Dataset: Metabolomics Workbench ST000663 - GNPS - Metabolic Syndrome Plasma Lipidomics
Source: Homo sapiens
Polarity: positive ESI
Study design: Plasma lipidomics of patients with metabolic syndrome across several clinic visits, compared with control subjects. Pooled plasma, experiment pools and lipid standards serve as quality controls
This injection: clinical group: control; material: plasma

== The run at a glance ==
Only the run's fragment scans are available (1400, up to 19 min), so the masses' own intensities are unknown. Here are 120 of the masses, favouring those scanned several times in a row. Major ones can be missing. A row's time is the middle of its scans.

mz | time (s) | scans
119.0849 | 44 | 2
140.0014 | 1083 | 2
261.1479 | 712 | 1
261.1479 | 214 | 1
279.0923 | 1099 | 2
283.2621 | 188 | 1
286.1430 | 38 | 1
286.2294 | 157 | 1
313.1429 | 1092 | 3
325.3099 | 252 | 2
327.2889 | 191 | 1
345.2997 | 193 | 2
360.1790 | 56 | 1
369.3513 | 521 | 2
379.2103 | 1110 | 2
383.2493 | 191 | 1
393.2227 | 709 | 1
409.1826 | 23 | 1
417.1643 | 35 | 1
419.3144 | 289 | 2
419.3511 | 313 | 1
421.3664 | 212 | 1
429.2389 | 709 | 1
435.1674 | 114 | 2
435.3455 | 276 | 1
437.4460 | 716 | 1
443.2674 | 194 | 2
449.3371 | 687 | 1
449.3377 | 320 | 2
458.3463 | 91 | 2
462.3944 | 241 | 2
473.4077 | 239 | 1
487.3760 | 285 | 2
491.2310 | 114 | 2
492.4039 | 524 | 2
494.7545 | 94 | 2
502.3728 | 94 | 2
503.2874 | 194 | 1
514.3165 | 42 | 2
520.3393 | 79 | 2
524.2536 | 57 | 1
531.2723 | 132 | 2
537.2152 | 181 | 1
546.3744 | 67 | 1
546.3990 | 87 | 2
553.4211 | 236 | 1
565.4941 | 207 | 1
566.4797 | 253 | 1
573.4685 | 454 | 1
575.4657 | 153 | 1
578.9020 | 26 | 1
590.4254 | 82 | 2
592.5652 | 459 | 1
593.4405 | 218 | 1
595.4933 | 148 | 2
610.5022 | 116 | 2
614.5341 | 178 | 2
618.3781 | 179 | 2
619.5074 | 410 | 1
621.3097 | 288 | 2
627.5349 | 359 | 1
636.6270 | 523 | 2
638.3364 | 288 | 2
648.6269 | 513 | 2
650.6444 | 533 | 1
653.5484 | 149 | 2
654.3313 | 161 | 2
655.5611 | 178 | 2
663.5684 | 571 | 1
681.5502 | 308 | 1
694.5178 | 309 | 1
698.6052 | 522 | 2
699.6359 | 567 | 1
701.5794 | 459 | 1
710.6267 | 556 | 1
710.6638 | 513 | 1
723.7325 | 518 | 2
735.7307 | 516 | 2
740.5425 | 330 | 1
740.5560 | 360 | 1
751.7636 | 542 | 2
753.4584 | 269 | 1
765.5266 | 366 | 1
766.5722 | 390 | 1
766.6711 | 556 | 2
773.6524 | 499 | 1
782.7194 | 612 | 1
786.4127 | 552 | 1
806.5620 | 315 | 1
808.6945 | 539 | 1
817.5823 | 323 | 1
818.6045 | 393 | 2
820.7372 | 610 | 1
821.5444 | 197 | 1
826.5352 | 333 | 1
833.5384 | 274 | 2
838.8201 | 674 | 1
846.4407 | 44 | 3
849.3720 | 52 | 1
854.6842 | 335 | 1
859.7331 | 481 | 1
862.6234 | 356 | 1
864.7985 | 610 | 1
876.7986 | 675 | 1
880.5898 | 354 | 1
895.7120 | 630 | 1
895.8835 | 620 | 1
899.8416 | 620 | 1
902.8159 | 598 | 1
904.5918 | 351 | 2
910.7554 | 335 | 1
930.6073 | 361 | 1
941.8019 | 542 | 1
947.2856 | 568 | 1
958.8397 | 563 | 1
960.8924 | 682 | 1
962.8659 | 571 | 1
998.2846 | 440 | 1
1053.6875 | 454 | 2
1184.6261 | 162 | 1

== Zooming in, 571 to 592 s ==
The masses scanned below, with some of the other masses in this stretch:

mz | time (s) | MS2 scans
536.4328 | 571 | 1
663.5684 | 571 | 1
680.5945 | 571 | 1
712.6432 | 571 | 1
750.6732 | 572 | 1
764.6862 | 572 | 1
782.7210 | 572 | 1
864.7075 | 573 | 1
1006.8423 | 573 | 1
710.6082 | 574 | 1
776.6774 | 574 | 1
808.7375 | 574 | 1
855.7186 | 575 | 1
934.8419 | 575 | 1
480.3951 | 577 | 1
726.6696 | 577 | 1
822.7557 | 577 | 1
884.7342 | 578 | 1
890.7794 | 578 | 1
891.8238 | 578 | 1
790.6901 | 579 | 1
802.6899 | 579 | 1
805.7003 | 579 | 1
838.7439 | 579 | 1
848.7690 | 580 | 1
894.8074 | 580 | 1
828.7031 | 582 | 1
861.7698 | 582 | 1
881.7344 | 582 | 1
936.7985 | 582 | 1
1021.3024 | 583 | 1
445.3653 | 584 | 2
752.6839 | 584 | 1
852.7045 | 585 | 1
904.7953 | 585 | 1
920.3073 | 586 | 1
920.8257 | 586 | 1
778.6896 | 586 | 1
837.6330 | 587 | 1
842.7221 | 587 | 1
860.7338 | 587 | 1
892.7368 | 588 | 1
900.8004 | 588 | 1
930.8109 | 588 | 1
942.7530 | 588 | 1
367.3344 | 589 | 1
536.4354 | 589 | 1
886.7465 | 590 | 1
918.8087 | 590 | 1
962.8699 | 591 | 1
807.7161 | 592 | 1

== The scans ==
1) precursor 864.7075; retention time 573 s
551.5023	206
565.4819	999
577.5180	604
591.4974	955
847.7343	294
Best ion formula, uncertain: C55H94NO6+.
Assigned peaks:
551.5023: C35H67O4+
565.4819: C35H65O5+
577.5180: C37H69O4+
591.4974: C37H67O5+

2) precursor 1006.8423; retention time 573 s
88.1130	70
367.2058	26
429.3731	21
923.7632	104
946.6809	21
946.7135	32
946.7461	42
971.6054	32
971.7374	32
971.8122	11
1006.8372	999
Mass differences fit H2O + NH3 to 971.8122. Low-mass fragments fit 88.1130 C5H14N+. No formula scored well. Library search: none.

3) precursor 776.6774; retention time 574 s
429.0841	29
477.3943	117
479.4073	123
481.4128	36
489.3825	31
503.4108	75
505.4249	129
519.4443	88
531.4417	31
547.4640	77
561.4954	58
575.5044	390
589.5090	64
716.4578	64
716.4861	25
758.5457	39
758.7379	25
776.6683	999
Lipid: TG 45:3 (C48H86O6, [M+NH4]+).
Assigned peaks:
477.3943: C30H53O4+
503.4108: C32H55O4+
505.4249: C32H57O4+
519.4443: C33H59O4+
531.4417: C34H59O4+
575.5044: C37H67O4+
589.5090: C37H67NO4+•

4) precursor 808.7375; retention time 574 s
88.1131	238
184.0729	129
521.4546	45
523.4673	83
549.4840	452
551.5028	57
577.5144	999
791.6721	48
Best ion formula, uncertain: C50H98NO6+. This scan alone may not settle the call.

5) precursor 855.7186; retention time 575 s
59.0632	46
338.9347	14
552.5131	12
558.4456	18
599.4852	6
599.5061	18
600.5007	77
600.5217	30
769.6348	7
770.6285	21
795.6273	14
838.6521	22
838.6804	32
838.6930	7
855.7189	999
Best ion formula, uncertain: C53H95N2O6+. This ion alone may not settle the call. Estimated probability 0.59.
Assigned peaks:
552.5131: C38H66NO+
599.5061: C39H67O4+
600.5007: C38H66NO4+
600.5217: C35H70NO6+
769.6348: C49H85O6+ (C4H10N2 lost)
770.6285: C48H84NO6+ (C5H11N lost)
838.6930: C53H92NO6+ (NH3 lost)
855.7189: C53H95N2O6+ precursor

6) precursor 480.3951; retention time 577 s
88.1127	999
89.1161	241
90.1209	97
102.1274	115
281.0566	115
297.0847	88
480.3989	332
Low-mass fragments fit 102.1274 C6H16N+, 88.1127 C5H14N+. Candidate ion formulas, none certain: C31H50N3O+ 0.09. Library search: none.

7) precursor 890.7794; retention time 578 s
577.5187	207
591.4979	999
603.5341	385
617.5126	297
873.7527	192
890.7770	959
Best ion formula, uncertain: C55H104NO7+.
Assigned peaks:
577.5187: C37H69O4+
591.4979: C37H67O5+
603.5341: C39H71O4+
617.5126: C39H69O5+
873.7527: C55H101O7+ (NH3 lost)
890.7770: C55H104NO7+ precursor

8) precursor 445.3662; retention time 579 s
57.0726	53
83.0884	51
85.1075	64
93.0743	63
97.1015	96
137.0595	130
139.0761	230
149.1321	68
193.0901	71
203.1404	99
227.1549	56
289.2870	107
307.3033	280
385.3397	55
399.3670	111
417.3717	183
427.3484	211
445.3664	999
Best ion formula, uncertain: C29H49O3+. This scan alone may not settle the call.

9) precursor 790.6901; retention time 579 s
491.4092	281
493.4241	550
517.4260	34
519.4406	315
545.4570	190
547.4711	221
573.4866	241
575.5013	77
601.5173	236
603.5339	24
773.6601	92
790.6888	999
Lipid: TG 46:3 (C49H88O6, [M+NH4]+).
Assigned peaks:
491.4092: C31H55O4+
493.4241: C31H57O4+
517.4260: C33H57O4+
519.4406: C33H59O4+
545.4570: C35H61O4+
547.4711: C35H63O4+
573.4866: C37H65O4+
601.5173: C39H69O4+
603.5339: C39H71O4+
790.6888: C49H92NO6+ precursor

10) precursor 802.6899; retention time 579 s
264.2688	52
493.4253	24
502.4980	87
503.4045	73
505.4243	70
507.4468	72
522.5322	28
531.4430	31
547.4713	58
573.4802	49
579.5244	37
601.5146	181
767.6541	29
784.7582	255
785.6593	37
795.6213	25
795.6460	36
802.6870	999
Level 4: C50H92NO6+.
Assigned peaks:
264.2688: C18H34N+
493.4253: C31H57O4+
502.4980: C34H64NO+
505.4243: C32H57O4+
531.4430: C34H59O4+
547.4713: C35H63O4+
767.6541: C50H87O5+ (H2O + NH3 lost)
802.6870: C50H92NO6+ precursor

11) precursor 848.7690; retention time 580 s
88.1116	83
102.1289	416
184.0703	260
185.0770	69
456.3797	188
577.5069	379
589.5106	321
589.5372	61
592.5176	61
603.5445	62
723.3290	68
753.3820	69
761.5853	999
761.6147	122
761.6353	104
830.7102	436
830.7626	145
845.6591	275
The ion is C53H102NO6+.

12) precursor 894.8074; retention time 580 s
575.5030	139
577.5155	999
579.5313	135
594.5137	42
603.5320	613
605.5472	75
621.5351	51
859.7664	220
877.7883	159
Best ion formula, uncertain: C55H108NO7+. This scan alone may not settle the call.

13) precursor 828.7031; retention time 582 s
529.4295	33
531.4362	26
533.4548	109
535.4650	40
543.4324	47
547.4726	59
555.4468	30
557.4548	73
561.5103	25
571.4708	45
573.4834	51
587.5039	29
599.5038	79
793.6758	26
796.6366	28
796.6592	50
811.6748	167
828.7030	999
[M+NH4]+ of TG 49:5, C52H90O6 (rule-based lipid annotation).
Assigned peaks:
533.4548: C34H61O4+
547.4726: C35H63O4+
557.4548: C36H61O4+
561.5103: C33H69O6+
571.4708: C37H63O4+
587.5039: C38H67O4+
599.5038: C39H67O4+
793.6758: C52H89O5+ (H2O + NH3 lost)
796.6592: C51H88O6+•
828.7030: C52H94NO6+ precursor

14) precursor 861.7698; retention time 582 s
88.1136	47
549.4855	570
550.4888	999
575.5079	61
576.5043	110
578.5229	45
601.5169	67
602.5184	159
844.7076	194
Best ion formula, uncertain: C54H102NO6+. The selected precursor is its M+1 isotope peak.

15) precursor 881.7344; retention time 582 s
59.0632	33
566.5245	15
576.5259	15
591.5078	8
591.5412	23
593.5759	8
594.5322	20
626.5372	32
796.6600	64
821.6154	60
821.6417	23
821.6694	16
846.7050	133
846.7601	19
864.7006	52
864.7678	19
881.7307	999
Best ion formula, uncertain: C55H97N2O6+. This ion alone may not settle the call.

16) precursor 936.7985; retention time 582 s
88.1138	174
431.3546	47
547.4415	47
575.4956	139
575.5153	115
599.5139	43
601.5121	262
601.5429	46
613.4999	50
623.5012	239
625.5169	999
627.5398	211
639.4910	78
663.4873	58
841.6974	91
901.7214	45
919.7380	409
Best ion formula, uncertain: C60H106NO6+. This scan alone may not settle the call.

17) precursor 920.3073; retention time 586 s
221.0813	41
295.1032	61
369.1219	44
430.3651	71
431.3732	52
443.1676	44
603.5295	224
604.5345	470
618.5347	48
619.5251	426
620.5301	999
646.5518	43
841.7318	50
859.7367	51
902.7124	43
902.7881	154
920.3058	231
Reads as siloxane background ion. This scan alone may not settle the call. Estimated probability 0.93.

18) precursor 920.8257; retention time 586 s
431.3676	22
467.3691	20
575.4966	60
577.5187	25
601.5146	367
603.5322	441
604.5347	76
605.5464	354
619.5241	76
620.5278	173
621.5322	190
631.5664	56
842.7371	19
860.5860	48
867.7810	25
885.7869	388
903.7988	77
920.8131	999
Best ion formula, uncertain: C57H110NO7+. The call may need more than this one scan.

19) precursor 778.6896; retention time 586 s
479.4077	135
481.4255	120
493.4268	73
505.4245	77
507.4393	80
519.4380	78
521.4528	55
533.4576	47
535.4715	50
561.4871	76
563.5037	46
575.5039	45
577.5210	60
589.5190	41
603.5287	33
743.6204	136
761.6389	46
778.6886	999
Lipid: TG 45:2 (C48H88O6, [M+NH4]+).
Assigned peaks:
481.4255: C30H57O4+
493.4268: C31H57O4+
505.4245: C32H57O4+
507.4393: C32H59O4+
533.4576: C34H61O4+
535.4715: C34H63O4+
561.4871: C36H65O4+
563.5037: C36H67O4+
575.5039: C37H67O4+
577.5210: C37H69O4+
589.5190: C38H69O4+
778.6886: C48H92NO6+ precursor

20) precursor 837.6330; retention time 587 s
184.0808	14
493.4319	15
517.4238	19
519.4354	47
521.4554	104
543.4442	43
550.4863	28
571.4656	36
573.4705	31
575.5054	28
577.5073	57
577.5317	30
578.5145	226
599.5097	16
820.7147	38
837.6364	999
Best ion formula, uncertain: C51H90KO6+. This ion alone may not settle the call.

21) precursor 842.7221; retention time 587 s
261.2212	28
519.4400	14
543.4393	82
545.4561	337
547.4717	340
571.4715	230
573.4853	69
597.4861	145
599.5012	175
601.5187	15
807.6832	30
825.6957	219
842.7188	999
[M+NH4]+ of TG 50:5, C53H92O6 (rule-based lipid annotation).
Assigned peaks:
261.2212: C18H29O+
519.4400: C33H59O4+
543.4393: C35H59O4+
545.4561: C35H61O4+
547.4717: C35H63O4+
571.4715: C37H63O4+
597.4861: C39H65O4+
601.5187: C39H69O4+
825.6957: C53H93O6+ (NH3 lost)
842.7188: C53H96NO6+ precursor

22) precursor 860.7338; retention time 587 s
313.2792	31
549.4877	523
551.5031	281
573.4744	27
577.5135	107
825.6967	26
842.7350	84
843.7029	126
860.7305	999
Best ion formula, uncertain: C53H98NO7+.
Assigned peaks:
549.4877: C35H65O4+
551.5031: C35H67O4+
573.4744: C33H65O7+
825.6967: C53H93O6+ (H2O + NH3 lost)
860.7305: C53H98NO7+ precursor

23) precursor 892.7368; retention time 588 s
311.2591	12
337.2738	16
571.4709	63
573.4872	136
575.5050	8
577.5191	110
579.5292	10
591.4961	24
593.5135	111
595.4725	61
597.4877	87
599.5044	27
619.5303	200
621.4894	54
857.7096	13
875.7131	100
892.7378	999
[M+NH4]+ of TG 54:8, C57H94O6 (rule-based lipid annotation).
Assigned peaks:
311.2591: C19H35O3+
337.2738: C21H37O3+
571.4709: C37H63O4+
573.4872: C37H65O4+
575.5050: C37H67O4+
577.5191: C37H69O4+
593.5135: C37H69O5+
595.4725: C39H63O4+
597.4877: C39H65O4+
599.5044: C39H67O4+
619.5303: C39H71O5+
621.4894: C41H65O4+
875.7131: C57H95O6+ (NH3 lost)
892.7378: C57H98NO6+ precursor

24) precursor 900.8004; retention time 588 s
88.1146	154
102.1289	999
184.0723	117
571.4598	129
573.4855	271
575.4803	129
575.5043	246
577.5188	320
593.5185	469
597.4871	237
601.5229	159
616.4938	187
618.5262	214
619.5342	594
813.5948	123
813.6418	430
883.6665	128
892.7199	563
The ion is C57H106NO6+.

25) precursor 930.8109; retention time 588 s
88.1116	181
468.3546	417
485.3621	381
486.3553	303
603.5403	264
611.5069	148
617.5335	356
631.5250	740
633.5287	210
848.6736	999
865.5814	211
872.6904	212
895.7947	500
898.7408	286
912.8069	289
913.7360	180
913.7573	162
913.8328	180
Mass differences fit H2O to 912.8069. Low-mass fragments fit 88.1116 C5H14N+. No formula scored well. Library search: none.

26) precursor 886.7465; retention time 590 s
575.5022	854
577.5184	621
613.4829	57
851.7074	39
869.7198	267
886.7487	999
Best ion formula, uncertain: C55H100NO7+.
Assigned peaks:
575.5022: C37H67O4+
577.5184: C37H69O4+
613.4829: C39H65O5+
886.7487: C55H100NO7+ precursor

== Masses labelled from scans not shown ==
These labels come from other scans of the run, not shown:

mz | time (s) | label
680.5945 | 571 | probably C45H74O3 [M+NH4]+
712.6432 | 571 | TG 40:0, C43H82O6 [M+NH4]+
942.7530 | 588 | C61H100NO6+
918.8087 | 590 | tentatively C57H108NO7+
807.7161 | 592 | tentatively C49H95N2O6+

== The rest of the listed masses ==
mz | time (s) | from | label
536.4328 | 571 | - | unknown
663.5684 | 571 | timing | probably [M+H]+ of the molecule that gives 680.5945 (C45H74O3)
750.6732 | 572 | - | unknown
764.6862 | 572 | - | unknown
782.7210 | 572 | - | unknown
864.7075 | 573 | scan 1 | tentatively C55H94NO6+
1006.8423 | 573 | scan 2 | unknown
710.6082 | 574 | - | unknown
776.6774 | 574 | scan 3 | TG 45:3, C48H86O6 [M+NH4]+
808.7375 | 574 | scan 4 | tentatively C50H98NO6+
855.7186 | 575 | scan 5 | tentatively C53H95N2O6+
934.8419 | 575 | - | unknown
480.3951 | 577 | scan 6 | unknown
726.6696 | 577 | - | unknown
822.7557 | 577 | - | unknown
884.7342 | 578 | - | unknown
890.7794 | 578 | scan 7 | tentatively C55H104NO7+
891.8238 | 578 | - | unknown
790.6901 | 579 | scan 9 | TG 46:3, C49H88O6 [M+NH4]+
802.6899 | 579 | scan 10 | C50H92NO6+
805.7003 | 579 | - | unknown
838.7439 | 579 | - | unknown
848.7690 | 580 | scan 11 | probably C53H102NO6+
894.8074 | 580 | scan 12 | tentatively C55H108NO7+
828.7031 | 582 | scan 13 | TG 49:5, C52H90O6 [M+NH4]+
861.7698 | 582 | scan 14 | perhaps an isotope peak of C54H102NO6+
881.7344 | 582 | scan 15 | tentatively C55H97N2O6+
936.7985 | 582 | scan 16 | tentatively C60H106NO6+
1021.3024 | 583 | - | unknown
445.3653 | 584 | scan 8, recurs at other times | tentatively C29H49O3+ (perhaps background, or a peak's tail)
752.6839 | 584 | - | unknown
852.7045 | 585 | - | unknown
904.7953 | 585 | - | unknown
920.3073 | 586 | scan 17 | probably a siloxane background ion
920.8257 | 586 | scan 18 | tentatively C57H110NO7+
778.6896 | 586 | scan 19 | TG 45:2, C48H88O6 [M+NH4]+
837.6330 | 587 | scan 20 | tentatively C51H90KO6+
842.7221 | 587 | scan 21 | TG 50:5, C53H92O6 [M+NH4]+
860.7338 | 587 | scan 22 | tentatively C53H98NO7+
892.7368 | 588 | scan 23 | TG 54:8, C57H94O6 [M+NH4]+
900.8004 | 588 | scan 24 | probably C57H106NO6+
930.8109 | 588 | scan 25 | unknown
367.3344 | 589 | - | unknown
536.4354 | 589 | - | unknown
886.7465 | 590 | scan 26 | tentatively C55H100NO7+
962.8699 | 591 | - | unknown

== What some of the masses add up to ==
- At 571 s, 2 masses probably come from one molecule, C45H74O3: 680.5945 [M+NH4]+ and 663.5684 [M+H]+.